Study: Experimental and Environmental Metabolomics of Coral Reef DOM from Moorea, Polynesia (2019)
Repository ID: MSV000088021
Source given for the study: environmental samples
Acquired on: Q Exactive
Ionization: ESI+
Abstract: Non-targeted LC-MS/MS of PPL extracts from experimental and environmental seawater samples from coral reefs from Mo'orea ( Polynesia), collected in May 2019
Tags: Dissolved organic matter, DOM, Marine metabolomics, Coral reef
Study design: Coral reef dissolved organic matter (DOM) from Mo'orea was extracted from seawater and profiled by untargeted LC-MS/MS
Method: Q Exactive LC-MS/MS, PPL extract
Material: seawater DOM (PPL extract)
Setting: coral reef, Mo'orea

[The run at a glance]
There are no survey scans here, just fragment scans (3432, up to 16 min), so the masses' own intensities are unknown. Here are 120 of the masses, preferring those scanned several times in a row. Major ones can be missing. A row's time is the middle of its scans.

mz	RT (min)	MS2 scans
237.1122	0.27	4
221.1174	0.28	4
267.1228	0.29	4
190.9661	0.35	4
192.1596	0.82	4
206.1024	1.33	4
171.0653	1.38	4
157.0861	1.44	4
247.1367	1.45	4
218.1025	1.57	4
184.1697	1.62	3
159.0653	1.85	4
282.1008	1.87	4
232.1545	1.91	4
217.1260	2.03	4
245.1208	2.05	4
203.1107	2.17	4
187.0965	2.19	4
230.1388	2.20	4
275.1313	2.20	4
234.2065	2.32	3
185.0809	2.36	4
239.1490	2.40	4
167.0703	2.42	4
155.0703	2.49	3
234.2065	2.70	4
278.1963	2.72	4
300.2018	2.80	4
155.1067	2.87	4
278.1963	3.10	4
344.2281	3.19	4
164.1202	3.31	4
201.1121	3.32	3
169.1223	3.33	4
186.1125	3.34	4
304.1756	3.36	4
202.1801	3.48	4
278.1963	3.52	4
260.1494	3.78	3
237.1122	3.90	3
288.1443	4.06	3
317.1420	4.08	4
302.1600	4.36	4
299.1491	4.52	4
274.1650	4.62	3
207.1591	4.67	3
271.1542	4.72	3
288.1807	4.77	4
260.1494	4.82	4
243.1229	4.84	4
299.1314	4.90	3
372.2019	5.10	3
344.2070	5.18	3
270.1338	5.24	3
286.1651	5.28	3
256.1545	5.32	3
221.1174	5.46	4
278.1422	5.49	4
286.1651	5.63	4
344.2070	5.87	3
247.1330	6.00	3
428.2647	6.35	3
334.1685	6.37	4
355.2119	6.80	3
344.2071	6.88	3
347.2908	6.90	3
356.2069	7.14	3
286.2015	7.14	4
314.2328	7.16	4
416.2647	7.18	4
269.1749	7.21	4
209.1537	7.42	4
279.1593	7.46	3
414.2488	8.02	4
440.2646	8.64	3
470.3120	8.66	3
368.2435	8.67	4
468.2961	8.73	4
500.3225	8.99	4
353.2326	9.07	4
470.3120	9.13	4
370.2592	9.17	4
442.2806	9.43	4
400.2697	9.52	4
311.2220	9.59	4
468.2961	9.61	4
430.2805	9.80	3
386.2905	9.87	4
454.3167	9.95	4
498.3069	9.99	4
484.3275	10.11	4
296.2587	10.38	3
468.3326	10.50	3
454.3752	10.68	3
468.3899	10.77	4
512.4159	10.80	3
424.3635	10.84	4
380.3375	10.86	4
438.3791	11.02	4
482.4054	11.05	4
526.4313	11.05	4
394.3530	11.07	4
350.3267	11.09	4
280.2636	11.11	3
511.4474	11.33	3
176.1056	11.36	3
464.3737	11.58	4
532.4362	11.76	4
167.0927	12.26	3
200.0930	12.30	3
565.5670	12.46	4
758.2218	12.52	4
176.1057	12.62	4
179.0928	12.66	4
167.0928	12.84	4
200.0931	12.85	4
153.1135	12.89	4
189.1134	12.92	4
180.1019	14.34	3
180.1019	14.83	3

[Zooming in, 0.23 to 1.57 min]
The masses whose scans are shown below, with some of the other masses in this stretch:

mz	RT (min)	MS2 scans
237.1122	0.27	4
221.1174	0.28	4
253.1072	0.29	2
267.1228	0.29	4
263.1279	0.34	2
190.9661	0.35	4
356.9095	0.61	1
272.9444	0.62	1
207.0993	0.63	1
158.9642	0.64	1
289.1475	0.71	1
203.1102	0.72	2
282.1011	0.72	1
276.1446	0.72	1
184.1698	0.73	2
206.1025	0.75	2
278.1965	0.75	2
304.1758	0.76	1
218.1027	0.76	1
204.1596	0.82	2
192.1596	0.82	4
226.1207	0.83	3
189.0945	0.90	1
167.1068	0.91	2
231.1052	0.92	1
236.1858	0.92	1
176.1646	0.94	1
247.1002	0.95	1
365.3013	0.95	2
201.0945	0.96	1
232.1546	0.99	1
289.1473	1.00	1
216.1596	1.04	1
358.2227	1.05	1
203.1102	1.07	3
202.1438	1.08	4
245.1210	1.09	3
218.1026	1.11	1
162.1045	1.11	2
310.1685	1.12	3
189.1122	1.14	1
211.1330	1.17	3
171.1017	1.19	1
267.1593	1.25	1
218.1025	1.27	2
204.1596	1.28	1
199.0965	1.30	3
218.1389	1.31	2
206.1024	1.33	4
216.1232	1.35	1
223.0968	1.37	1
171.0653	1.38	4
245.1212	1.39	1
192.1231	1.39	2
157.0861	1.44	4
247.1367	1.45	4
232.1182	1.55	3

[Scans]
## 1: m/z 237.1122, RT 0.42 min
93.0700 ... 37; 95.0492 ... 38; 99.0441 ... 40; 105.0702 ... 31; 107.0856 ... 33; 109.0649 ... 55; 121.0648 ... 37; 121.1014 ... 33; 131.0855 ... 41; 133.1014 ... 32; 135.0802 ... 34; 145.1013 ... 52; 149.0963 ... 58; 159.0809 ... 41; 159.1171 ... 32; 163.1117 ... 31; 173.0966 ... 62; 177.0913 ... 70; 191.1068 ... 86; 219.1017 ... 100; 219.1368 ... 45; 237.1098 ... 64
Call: Level 3: related to the [M+H]+ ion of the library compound, CC(C(=O)O)=C1CCC2(C)CCC(=O)C(C)C2C1=O, with -C2H4 (-28.0313 Da). Ion C13H17O4+, neutral C13H16O4. Treat the relationship as a lead only.
Peak assignments: 93.0700 C7H9+; 95.0492 C6H7O+; 105.0702 C8H9+; 107.0856 C8H11+; 109.0649 C7H9O+; 131.0855 C10H11+; 159.0809 C11H11O+; 159.1171 C12H15+; 163.1117 C11H15O+; 173.0966 C12H13O+; 177.0913 C11H13O2+; 191.1068 C12H15O2+; 219.1017 C13H15O3+; 237.1098 C13H17O4+ (precursor)

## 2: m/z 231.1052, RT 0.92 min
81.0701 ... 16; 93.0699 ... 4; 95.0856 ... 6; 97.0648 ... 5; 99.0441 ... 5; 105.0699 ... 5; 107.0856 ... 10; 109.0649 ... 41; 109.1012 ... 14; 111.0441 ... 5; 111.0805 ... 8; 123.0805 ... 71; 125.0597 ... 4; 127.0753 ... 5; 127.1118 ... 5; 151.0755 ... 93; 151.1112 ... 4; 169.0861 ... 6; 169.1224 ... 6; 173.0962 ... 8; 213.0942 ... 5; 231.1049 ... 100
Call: Precursor ion composition C11H19O3S+; no structure assigned.
Peak assignments: 81.0701 C6H9+; 93.0699 C7H9+; 95.0856 C7H11+; 97.0648 C6H9O+; 99.0441 C5H7O2+; 105.0699 C8H9+; 107.0856 C8H11+; 109.0649 C7H9O+; 109.1012 C8H13+; 111.0441 C6H7O2+; 111.0805 C7H11O+; 127.1118 C8H15O+; 151.0755 C9H11O2+; 151.1112 C10H15O+; 169.0861 C9H13O3+; 169.1224 C10H17O2+; 213.0942 C11H17O2S+; 231.1049 C11H19O3S+ (precursor)

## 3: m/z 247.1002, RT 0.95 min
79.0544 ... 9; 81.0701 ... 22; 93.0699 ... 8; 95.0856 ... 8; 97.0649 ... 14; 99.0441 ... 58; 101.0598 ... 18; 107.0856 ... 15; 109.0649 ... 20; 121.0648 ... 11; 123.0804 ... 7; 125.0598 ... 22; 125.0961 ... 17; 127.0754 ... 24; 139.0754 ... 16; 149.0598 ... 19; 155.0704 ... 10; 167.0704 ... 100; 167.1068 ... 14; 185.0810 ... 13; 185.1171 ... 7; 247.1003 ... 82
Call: Formula C11H18O4S ([M+H]+), rings plus double bonds: 3. No structure assigned.
Peak assignments: 79.0544 C6H7+; 81.0701 C6H9+; 93.0699 C7H9+; 95.0856 C7H11+; 97.0649 C6H9O+; 99.0441 C5H7O2+; 101.0598 C5H9O2+; 107.0856 C8H11+; 109.0649 C7H9O+; 149.0598 C9H9O2+; 155.0704 C8H11O3+; 167.0704 C9H11O3+; 185.0810 C9H13O4+; 185.1171 C10H17O3+; 247.1003 C11H19O4S+ (precursor)

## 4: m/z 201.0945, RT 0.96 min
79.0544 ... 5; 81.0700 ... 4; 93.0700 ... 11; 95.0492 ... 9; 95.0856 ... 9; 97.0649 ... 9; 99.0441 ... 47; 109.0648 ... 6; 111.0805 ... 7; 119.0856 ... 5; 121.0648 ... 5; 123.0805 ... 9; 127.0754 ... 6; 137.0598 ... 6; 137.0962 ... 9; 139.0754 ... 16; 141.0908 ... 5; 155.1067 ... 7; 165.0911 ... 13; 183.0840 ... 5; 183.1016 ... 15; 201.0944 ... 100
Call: The ion is C10H17O2S+.
Peak assignments: 79.0544 C6H7+; 81.0700 C6H9+; 93.0700 C7H9+; 95.0492 C6H7O+; 95.0856 C7H11+; 97.0649 C6H9O+; 99.0441 C5H7O2+; 109.0648 C7H9O+; 111.0805 C7H11O+; 119.0856 C9H11+; 137.0598 C8H9O2+; 141.0908 C8H13O2+; 155.1067 C9H15O2+; 183.0840 C10H15OS+; 201.0944 C10H17O2S+ (precursor)

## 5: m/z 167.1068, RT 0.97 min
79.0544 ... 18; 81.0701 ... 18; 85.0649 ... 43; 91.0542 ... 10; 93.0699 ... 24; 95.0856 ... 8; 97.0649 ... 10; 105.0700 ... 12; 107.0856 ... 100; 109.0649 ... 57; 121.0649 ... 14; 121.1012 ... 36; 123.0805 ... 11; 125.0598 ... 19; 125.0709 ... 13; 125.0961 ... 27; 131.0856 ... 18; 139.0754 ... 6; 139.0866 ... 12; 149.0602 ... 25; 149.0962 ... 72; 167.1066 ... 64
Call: The ion is C10H15O2+.
Peak assignments: 79.0544 C6H7+; 81.0701 C6H9+; 85.0649 C5H9O+; 91.0542 C7H7+; 93.0699 C7H9+; 95.0856 C7H11+; 97.0649 C6H9O+; 105.0700 C8H9+; 107.0856 C8H11+; 109.0649 C7H9O+; 131.0856 C10H11+

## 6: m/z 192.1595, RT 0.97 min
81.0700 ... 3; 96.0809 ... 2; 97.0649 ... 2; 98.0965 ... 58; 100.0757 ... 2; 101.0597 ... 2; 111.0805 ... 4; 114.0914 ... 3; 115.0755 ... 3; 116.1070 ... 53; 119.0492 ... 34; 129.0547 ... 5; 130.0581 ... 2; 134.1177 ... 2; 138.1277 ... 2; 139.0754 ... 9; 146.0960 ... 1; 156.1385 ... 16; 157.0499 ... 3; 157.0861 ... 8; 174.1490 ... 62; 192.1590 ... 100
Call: C9H22NO3+; most likely C9H21NO3 as [M+H]+. No structure assigned.
Peak assignments: 81.0700 C6H9+; 98.0965 C6H12N+; 111.0805 C7H11O+; 114.0914 C6H12NO+; 115.0755 C6H11O2+; 116.1070 C6H14NO+; 156.1385 C9H18NO+; 174.1490 C9H20NO2+; 192.1590 C9H22NO3+ (precursor)

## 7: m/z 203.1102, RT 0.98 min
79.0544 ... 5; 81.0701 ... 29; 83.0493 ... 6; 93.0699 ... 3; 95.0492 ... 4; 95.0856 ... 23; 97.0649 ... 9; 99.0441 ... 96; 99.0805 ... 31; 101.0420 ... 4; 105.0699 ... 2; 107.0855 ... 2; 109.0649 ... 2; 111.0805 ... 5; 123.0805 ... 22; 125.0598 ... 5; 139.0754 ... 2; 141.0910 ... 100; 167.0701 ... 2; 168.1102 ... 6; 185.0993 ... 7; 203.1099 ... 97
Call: Best ion formula, uncertain: C10H19O2S+.
Peak assignments: 79.0544 C6H7+; 81.0701 C6H9+; 83.0493 C5H7O+; 95.0492 C6H7O+; 95.0856 C7H11+; 97.0649 C6H9O+; 99.0441 C5H7O2+; 99.0805 C6H11O+; 111.0805 C7H11O+; 141.0910 C8H13O2+; 185.0993 C10H17OS+; 203.1099 C10H19O2S+ (precursor)

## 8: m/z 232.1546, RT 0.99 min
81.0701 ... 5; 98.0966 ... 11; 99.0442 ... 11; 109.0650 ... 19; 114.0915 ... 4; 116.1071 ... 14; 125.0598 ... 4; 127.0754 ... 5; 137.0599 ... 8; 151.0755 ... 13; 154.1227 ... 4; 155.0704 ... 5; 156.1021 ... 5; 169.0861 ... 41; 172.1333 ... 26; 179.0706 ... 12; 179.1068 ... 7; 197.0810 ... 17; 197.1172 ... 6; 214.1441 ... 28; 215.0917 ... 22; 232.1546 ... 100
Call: The ion is C11H22NO4+.
Peak assignments: 81.0701 C6H9+; 98.0966 C6H12N+; 99.0442 C5H7O2+; 109.0650 C7H9O+; 114.0915 C6H12NO+; 116.1071 C6H14NO+; 137.0599 C8H9O2+; 151.0755 C9H11O2+; 154.1227 C9H16NO+; 155.0704 C8H11O3+; 156.1021 C8H14NO2+; 169.0861 C9H13O3+; 172.1333 C9H18NO2+; 179.1068 C11H15O2+; 197.1172 C11H17O3+; 214.1441 C11H20NO3+; 232.1546 C11H22NO4+ (precursor)

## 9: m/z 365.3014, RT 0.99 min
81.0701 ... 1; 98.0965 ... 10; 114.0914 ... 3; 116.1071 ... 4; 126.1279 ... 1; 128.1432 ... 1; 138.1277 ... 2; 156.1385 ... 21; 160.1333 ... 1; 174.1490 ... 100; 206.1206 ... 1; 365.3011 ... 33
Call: C18H41N2O5+; most likely C18H40N2O5 as [M+H]+. No structure assigned. Class: Organonitrogen compounds.
Chance of each structure for C18H40N2O5 [M+H]+: 0.42 CC(O)CN(CC(C)O)CC(C)OC(C)CN(CC(C)O)CC(C)O; 0.08 CC(O)CN(CC(C)O)C(C)COCC(C)N(CC(C)O)CC(C)O (in silico); 0.50 none of these
Peak assignments: 98.0965 C6H12N+; 116.1071 C6H14NO+; 156.1385 C9H18NO+; 174.1490 C9H20NO2+; 365.3011 C18H41N2O5+ (precursor)

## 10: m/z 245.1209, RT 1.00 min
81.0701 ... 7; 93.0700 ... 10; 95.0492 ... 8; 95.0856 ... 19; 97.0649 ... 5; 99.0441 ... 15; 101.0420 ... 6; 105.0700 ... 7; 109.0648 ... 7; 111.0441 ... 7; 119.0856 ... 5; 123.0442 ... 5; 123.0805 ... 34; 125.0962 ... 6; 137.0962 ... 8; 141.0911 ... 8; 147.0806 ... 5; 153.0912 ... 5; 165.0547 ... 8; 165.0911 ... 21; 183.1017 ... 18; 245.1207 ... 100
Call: Formula only (level 4): ion C12H21O3S+; adduct uncertain.
Peak assignments: 81.0701 C6H9+; 93.0700 C7H9+; 95.0492 C6H7O+; 95.0856 C7H11+; 97.0649 C6H9O+; 99.0441 C5H7O2+; 101.0420 C5H9S+; 105.0700 C8H9+; 109.0648 C7H9O+; 111.0441 C6H7O2+; 119.0856 C9H11+; 123.0442 C7H7O2+; 141.0911 C8H13O2+; 147.0806 C10H11O+; 183.1017 C10H15O3+; 245.1207 C12H21O3S+ (precursor)

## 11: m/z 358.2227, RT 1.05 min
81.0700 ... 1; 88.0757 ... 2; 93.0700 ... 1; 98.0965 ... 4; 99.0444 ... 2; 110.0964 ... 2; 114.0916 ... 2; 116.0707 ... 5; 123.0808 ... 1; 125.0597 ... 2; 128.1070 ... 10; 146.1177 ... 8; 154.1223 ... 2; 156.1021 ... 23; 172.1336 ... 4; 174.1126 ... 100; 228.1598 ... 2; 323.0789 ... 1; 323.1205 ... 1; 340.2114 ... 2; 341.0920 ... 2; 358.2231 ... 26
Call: C18H32NO6+; most likely C18H31NO6 as [M+H]+. No structure assigned.
Peak assignments: 116.0707 C5H10NO2+; 128.1070 C7H14NO+; 146.1177 C7H16NO2+; 156.1021 C8H14NO2+; 174.1126 C8H16NO3+; 358.2231 C18H32NO6+ (precursor)

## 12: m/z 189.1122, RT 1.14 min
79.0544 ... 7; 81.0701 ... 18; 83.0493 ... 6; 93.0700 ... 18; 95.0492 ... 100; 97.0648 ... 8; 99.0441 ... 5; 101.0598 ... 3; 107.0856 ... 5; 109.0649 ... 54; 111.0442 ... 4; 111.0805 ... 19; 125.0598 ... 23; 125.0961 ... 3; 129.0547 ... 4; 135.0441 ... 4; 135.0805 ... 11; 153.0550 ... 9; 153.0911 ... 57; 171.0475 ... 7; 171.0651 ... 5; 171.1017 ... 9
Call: C9H17O4+; most likely C9H16O4 as [M+H]+. No structure assigned.
Peak assignments: 79.0544 C6H7+; 81.0701 C6H9+; 83.0493 C5H7O+; 93.0700 C7H9+; 95.0492 C6H7O+; 97.0648 C6H9O+; 99.0441 C5H7O2+; 107.0856 C8H11+; 109.0649 C7H9O+; 111.0805 C7H11O+; 129.0547 C6H9O3+; 171.1017 C9H15O3+

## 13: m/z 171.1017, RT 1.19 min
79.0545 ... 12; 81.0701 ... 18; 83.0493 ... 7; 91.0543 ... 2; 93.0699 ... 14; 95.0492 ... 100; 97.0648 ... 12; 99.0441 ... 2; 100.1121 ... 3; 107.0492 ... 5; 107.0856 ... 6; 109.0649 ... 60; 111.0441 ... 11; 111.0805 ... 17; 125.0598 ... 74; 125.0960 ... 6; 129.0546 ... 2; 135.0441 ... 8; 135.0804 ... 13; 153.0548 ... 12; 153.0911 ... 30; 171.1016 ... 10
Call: Appears at about the same time as scan 12, and the two masses fit one molecule, C9H16O4, as [M+H]+ there and [M+H-H2O]+ here. That would make the ion C9H15O3+.
Chance of each structure for C9H14O3 [M+H]+: 0.11 nonane-2,5,8-trione, CC(=O)CCC(=O)CCC(C)=O; 0.89 none of these
Peak assignments: 79.0545 C6H7+; 81.0701 C6H9+; 83.0493 C5H7O+; 93.0699 C7H9+; 95.0492 C6H7O+; 97.0648 C6H9O+; 107.0492 C7H7O+; 107.0856 C8H11+; 109.0649 C7H9O+; 111.0441 C6H7O2+; 111.0805 C7H11O+; 171.1016 C9H15O3+ (precursor)

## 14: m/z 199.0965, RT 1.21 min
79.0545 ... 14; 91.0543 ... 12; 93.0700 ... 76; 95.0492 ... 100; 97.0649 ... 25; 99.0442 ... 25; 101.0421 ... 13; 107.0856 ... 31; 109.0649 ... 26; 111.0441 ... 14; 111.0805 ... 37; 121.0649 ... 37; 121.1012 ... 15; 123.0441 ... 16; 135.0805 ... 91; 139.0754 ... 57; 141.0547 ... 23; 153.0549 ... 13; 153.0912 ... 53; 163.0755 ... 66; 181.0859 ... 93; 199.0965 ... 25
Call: The ion is C10H15O4+.
Peak assignments: 79.0545 C6H7+; 91.0543 C7H7+; 93.0700 C7H9+; 95.0492 C6H7O+; 97.0649 C6H9O+; 99.0442 C5H7O2+; 107.0856 C8H11+; 109.0649 C7H9O+; 111.0441 C6H7O2+; 111.0805 C7H11O+; 123.0441 C7H7O2+; 141.0547 C7H9O3+; 153.0549 C8H9O3+; 163.0755 C10H11O2+; 181.0859 C10H13O3+; 199.0965 C10H15O4+ (precursor)

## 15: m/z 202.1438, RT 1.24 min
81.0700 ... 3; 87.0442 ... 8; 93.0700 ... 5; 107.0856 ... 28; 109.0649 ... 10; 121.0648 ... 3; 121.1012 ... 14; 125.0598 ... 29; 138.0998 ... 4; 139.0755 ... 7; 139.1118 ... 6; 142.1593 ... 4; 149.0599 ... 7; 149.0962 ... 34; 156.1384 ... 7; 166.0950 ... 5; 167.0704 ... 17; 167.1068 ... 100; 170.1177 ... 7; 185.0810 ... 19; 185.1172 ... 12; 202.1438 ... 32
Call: The ion is C10H20NO3+.
Peak assignments: 87.0442 C4H7O2+; 93.0700 C7H9+; 107.0856 C8H11+; 109.0649 C7H9O+; 139.1118 C9H15O+; 156.1384 C9H18NO+; 170.1177 C9H16NO2+; 185.1172 C10H17O3+; 202.1438 C10H20NO3+ (precursor)

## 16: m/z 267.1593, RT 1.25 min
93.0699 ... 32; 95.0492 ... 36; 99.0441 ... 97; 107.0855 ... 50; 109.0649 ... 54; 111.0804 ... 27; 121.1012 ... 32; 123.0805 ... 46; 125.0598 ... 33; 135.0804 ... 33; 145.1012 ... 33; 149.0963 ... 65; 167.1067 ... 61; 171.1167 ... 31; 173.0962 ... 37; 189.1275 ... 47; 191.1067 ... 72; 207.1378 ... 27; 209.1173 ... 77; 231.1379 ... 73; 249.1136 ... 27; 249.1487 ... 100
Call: The ion is C15H23O4+.
Peak assignments: 93.0699 C7H9+; 95.0492 C6H7O+; 99.0441 C5H7O2+; 107.0855 C8H11+; 109.0649 C7H9O+; 111.0804 C7H11O+; 171.1167 C13H15+; 173.0962 C12H13O+; 189.1275 C13H17O+; 191.1067 C12H15O2+; 207.1378 C13H19O2+; 209.1173 C12H17O3+; 231.1379 C15H19O2+; 249.1487 C15H21O3+

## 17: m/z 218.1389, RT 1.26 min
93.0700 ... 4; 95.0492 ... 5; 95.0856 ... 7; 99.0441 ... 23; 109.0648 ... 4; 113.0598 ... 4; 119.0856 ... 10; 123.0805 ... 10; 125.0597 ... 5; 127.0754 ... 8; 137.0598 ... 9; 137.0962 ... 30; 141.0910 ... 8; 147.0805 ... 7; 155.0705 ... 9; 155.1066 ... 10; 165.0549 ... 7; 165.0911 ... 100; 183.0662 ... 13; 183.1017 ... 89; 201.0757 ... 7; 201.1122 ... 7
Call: C10H20NO4+; most likely C10H16O4 as [M+NH4]+. No structure assigned.
Peak assignments: 93.0700 C7H9+; 95.0492 C6H7O+; 95.0856 C7H11+; 99.0441 C5H7O2+; 109.0648 C7H9O+; 113.0598 C6H9O2+; 119.0856 C9H11+; 137.0598 C8H9O2+; 141.0910 C8H13O2+; 147.0805 C10H11O+; 155.0705 C8H11O3+; 155.1066 C9H15O2+; 183.1017 C10H15O3+; 201.1122 C10H17O4+

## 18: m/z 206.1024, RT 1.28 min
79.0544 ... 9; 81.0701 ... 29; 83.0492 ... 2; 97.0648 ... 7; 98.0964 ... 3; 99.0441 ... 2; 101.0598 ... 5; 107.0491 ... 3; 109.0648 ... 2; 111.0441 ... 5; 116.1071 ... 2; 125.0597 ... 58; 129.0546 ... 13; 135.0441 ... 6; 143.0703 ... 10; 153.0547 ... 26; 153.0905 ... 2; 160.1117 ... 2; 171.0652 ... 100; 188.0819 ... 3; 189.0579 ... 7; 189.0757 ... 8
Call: C8H16NO5+; most likely C8H12O5 as [M+NH4]+. No structure assigned.
Peak assignments: 79.0544 C6H7+; 81.0701 C6H9+; 97.0648 C6H9O+; 101.0598 C5H9O2+; 111.0441 C6H7O2+; 129.0546 C6H9O3+; 135.0441 C8H7O2+; 143.0703 C7H11O3+; 153.0547 C8H9O3+; 171.0652 C8H11O4+; 189.0757 C8H13O5+

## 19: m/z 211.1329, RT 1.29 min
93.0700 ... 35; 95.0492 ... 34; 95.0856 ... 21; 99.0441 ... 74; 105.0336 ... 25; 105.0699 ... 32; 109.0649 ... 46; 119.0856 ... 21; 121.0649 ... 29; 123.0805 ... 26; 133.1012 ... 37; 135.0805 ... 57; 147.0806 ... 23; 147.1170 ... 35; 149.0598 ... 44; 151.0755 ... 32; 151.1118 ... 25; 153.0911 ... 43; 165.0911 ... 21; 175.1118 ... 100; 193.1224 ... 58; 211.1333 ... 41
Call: The ion is C12H19O3+.
Peak assignments: 93.0700 C7H9+; 95.0492 C6H7O+; 95.0856 C7H11+; 99.0441 C5H7O2+; 105.0336 C7H5O+; 105.0699 C8H9+; 109.0649 C7H9O+; 119.0856 C9H11+; 147.0806 C10H11O+; 147.1170 C11H15+; 149.0598 C9H9O2+; 151.0755 C9H11O2+; 151.1118 C10H15O+; 175.1118 C12H15O+; 193.1224 C12H17O2+; 211.1333 C12H19O3+ (precursor)

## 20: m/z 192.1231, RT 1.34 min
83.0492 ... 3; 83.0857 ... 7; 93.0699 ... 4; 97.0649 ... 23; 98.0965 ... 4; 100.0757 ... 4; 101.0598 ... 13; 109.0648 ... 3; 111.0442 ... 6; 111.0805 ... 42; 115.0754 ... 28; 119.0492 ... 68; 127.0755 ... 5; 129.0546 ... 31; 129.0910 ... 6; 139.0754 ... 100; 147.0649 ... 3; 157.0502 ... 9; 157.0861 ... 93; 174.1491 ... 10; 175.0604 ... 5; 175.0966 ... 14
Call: C8H18NO4+; most likely C8H14O4 as [M+NH4]+. No structure assigned.
Peak assignments: 83.0857 C6H11+; 97.0649 C6H9O+; 101.0598 C5H9O2+; 111.0442 C6H7O2+; 111.0805 C7H11O+; 115.0754 C6H11O2+; 129.0546 C6H9O3+; 129.0910 C7H13O2+; 157.0861 C8H13O3+; 175.0966 C8H15O4+

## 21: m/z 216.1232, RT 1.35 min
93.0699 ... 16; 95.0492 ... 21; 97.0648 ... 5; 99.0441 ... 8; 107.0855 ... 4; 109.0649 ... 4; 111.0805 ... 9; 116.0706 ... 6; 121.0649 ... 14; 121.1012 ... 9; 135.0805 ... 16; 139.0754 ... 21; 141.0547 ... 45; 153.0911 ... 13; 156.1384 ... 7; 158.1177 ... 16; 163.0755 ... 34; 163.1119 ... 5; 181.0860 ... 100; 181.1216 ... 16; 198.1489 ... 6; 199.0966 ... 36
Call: C10H18NO4+; most likely C10H14O4 as [M+NH4]+. No structure assigned.
Peak assignments: 93.0699 C7H9+; 95.0492 C6H7O+; 97.0648 C6H9O+; 99.0441 C5H7O2+; 111.0805 C7H11O+; 141.0547 C7H9O3+; 158.1177 C8H16NO2+; 163.0755 C10H11O2+; 181.0860 C10H13O3+; 199.0966 C10H15O4+

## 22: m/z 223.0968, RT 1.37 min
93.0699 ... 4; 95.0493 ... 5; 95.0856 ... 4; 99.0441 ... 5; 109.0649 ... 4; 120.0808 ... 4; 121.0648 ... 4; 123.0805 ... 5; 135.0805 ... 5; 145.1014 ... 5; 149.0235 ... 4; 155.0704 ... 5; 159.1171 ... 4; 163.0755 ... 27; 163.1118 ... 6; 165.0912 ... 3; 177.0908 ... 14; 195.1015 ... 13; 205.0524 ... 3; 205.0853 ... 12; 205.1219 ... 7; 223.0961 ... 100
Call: Formula only (level 4): ion C12H15O4+; adduct uncertain.
Peak assignments: 93.0699 C7H9+; 95.0493 C6H7O+; 95.0856 C7H11+; 99.0441 C5H7O2+; 109.0649 C7H9O+; 149.0235 C8H5O3+; 155.0704 C8H11O3+; 163.0755 C10H11O2+; 177.0908 C11H13O2+; 195.1015 C11H15O3+; 205.0853 C12H13O3+; 223.0961 C12H15O4+ (precursor)

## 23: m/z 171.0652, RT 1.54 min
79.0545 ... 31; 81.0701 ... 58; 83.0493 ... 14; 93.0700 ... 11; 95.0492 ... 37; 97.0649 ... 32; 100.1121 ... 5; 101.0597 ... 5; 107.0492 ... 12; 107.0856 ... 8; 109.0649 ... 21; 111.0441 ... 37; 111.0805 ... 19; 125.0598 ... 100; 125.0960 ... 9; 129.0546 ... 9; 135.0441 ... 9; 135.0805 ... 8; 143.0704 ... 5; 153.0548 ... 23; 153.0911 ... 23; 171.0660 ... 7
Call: This mass peaks at the same time as that of scan 18, and the two masses fit one molecule, C8H12O5, as [M+NH4]+ there and [M+H-H2O]+ here. The ion is then C8H11O4+.
Peak assignments: 79.0545 C6H7+; 81.0701 C6H9+; 83.0493 C5H7O+; 93.0700 C7H9+; 95.0492 C6H7O+; 97.0649 C6H9O+; 101.0597 C5H9O2+; 107.0492 C7H7O+; 109.0649 C7H9O+; 111.0441 C6H7O2+; 129.0546 C6H9O3+; 135.0441 C8H7O2+; 143.0704 C7H11O3+; 153.0548 C8H9O3+; 171.0660 C8H11O4+ (precursor)

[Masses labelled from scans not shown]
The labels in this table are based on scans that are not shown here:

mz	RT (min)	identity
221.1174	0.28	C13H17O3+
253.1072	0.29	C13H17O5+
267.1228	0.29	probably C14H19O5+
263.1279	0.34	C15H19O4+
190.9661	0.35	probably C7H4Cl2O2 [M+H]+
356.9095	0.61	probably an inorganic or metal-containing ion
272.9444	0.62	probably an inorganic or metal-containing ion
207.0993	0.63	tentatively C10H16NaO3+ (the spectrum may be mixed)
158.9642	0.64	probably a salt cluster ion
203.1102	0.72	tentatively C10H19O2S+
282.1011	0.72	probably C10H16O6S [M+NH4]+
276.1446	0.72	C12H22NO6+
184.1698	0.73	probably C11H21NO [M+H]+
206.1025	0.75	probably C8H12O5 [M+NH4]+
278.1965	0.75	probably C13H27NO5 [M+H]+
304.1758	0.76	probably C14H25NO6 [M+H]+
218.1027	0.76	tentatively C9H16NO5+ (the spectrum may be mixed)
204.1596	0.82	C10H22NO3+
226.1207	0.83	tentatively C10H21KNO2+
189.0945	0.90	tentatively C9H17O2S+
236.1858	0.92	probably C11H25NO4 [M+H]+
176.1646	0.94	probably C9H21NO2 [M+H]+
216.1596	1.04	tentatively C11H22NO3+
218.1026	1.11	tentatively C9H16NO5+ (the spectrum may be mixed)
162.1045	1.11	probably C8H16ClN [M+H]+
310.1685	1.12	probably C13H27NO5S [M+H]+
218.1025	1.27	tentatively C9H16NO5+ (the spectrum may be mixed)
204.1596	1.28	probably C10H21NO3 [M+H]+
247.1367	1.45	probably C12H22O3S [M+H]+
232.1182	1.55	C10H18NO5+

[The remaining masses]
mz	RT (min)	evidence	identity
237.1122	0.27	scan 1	probably C13H16O4 [M+H]+
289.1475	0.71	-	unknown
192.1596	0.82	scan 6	probably C9H21NO3 [M+H]+
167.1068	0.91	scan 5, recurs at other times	C10H15O2+ (perhaps background, or a peak's tail)
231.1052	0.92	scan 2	C11H19O3S+
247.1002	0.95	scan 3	probably C11H18O4S [M+H]+
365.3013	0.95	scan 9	probably C18H40N2O5 [M+H]+
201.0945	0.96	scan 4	C10H17O2S+
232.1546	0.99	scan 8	C11H22NO4+
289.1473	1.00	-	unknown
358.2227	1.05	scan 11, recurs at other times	probably C18H31NO6 [M+H]+ (perhaps background, or a peak's tail)
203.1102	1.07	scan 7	tentatively C10H19O2S+
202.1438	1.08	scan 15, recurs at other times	C10H20NO3+ (perhaps background, or a peak's tail)
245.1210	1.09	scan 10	C12H21O3S+
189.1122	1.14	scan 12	probably C9H16O4 [M+H]+
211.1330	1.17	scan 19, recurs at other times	C12H19O3+ (perhaps background, or a peak's tail)
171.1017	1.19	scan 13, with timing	probably [M+H-H2O]+ of the molecule that gives 189.1122 (C9H16O4)
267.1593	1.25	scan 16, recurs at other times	C15H23O4+ (perhaps background, or a peak's tail)
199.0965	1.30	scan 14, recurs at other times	C10H15O4+ (perhaps background, or a peak's tail)
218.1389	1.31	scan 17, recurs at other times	probably C10H16O4 [M+NH4]+ (perhaps background, or a peak's tail)
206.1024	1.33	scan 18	probably C8H12O5 [M+NH4]+
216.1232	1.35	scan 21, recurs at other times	probably C10H14O4 [M+NH4]+ (perhaps background, or a peak's tail)
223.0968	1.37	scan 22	C12H15O4+
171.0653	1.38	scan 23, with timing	probably [M+H-H2O]+ of the molecule that gives 206.1024 (C8H12O5)
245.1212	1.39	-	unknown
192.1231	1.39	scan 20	probably C8H14O4 [M+NH4]+
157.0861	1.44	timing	probably [M+H-H2O]+ of the molecule that gives 192.1231 (C8H14O4)

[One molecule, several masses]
- At 1.14 min, 2 masses probably come from one molecule, C9H16O4: 189.1122 [M+H]+ and 171.1017 [M+H-H2O]+.
- At 1.33 min, 2 masses probably come from one molecule, C8H12O5: 206.1024 [M+NH4]+ and 171.0653 [M+H-H2O]+.
- At 1.39 min, 2 masses probably come from one molecule, C8H14O4: 192.1231 [M+NH4]+ and 157.0861 [M+H-H2O]+.